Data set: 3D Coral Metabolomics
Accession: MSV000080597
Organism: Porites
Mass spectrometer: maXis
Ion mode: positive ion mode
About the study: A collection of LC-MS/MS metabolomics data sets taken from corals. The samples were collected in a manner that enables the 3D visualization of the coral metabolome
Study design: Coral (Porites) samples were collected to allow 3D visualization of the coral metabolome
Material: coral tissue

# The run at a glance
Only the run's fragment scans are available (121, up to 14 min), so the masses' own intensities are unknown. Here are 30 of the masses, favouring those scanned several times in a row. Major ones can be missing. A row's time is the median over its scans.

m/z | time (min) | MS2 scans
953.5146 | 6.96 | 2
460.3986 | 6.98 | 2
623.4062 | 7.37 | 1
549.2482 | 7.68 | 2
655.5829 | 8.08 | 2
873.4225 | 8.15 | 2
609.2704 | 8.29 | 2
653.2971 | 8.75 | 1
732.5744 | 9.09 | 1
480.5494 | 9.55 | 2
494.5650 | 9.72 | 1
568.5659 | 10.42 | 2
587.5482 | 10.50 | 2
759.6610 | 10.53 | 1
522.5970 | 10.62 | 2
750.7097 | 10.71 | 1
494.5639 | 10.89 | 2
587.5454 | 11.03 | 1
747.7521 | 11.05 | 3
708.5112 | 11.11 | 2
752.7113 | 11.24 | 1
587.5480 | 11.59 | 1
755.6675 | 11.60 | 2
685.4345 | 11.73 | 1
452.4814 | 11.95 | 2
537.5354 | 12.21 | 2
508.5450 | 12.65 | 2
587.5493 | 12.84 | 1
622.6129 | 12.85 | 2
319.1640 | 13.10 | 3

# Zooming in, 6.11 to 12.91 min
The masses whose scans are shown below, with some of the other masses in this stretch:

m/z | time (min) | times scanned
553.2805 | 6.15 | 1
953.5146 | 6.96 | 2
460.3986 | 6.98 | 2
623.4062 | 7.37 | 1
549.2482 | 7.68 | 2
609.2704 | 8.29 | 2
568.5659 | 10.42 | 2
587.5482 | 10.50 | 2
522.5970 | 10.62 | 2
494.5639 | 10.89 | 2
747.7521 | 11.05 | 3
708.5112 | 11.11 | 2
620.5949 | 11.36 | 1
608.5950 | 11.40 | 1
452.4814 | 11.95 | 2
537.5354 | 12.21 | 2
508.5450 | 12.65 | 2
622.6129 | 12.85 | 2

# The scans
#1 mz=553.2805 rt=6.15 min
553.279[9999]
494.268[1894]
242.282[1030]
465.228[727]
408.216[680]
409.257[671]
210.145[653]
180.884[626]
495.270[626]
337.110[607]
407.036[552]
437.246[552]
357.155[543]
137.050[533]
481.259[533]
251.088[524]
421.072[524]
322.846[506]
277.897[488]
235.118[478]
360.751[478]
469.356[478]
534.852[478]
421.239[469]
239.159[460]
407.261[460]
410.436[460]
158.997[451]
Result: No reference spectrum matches. No formula scored well. Neutral losses: C5H8O4 to 421.239.

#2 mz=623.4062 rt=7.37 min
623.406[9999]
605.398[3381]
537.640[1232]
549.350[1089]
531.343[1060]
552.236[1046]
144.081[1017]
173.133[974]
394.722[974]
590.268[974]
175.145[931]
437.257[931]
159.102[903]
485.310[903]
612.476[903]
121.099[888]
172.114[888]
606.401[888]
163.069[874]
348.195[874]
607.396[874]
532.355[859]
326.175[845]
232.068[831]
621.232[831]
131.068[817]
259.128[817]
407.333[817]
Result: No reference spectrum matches. No formula scored well. Neutral losses: H2O to 605.398. Fragments with one fitting formula: 173.133 C13H17+, 144.081 C10H10N+.

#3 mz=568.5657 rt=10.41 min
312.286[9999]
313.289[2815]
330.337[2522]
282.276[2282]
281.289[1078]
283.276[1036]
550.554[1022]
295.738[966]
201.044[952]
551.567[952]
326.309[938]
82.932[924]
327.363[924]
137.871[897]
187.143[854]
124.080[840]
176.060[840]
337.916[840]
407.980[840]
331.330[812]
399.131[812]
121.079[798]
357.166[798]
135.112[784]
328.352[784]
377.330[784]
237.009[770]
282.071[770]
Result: Tentative composition C36H74NO3+. Much of the strong signal is not assigned to this ion.

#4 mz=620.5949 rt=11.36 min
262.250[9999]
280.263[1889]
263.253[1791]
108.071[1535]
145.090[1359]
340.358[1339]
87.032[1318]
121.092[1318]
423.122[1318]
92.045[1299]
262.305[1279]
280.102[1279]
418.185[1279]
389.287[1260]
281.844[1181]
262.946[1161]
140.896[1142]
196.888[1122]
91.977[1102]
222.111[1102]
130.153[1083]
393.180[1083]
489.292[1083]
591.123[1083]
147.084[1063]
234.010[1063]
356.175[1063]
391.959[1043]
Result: Tentative composition C40H78NO3+. Much of the strong signal is not assigned to this ion.

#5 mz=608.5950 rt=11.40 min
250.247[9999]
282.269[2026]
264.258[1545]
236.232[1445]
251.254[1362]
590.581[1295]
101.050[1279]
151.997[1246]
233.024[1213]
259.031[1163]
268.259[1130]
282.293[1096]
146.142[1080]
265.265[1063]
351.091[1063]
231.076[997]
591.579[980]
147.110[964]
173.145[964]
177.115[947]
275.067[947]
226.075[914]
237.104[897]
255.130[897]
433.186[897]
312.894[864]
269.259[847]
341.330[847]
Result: Tentative composition C39H78NO3+. Much of the strong signal is not assigned to this ion.

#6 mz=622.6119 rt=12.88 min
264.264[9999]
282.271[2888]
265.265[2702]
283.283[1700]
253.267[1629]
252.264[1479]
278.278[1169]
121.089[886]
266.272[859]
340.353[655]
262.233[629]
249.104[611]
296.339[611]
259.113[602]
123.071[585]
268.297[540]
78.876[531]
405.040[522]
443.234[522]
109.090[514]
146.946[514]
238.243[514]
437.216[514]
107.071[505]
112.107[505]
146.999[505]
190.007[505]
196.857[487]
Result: Tentative composition C40H80NO3+. Much of the strong signal is not assigned to this ion.

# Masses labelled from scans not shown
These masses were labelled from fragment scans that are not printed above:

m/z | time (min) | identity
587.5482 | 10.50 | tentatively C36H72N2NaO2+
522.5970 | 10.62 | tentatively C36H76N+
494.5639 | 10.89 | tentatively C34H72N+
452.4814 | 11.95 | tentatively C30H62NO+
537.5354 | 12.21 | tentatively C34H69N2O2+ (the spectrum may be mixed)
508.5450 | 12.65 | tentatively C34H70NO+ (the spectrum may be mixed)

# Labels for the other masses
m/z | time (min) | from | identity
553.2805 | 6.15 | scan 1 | unknown
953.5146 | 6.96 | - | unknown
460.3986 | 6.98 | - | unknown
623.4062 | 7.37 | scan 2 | unknown
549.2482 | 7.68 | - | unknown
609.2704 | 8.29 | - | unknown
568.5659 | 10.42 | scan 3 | tentatively C36H74NO3+ (the spectrum may be mixed)
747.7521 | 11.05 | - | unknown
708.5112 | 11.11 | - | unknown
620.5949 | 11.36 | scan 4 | tentatively C40H78NO3+ (the spectrum may be mixed)
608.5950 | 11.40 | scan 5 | tentatively C39H78NO3+ (the spectrum may be mixed)
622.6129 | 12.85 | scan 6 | tentatively C40H80NO3+ (the spectrum may be mixed)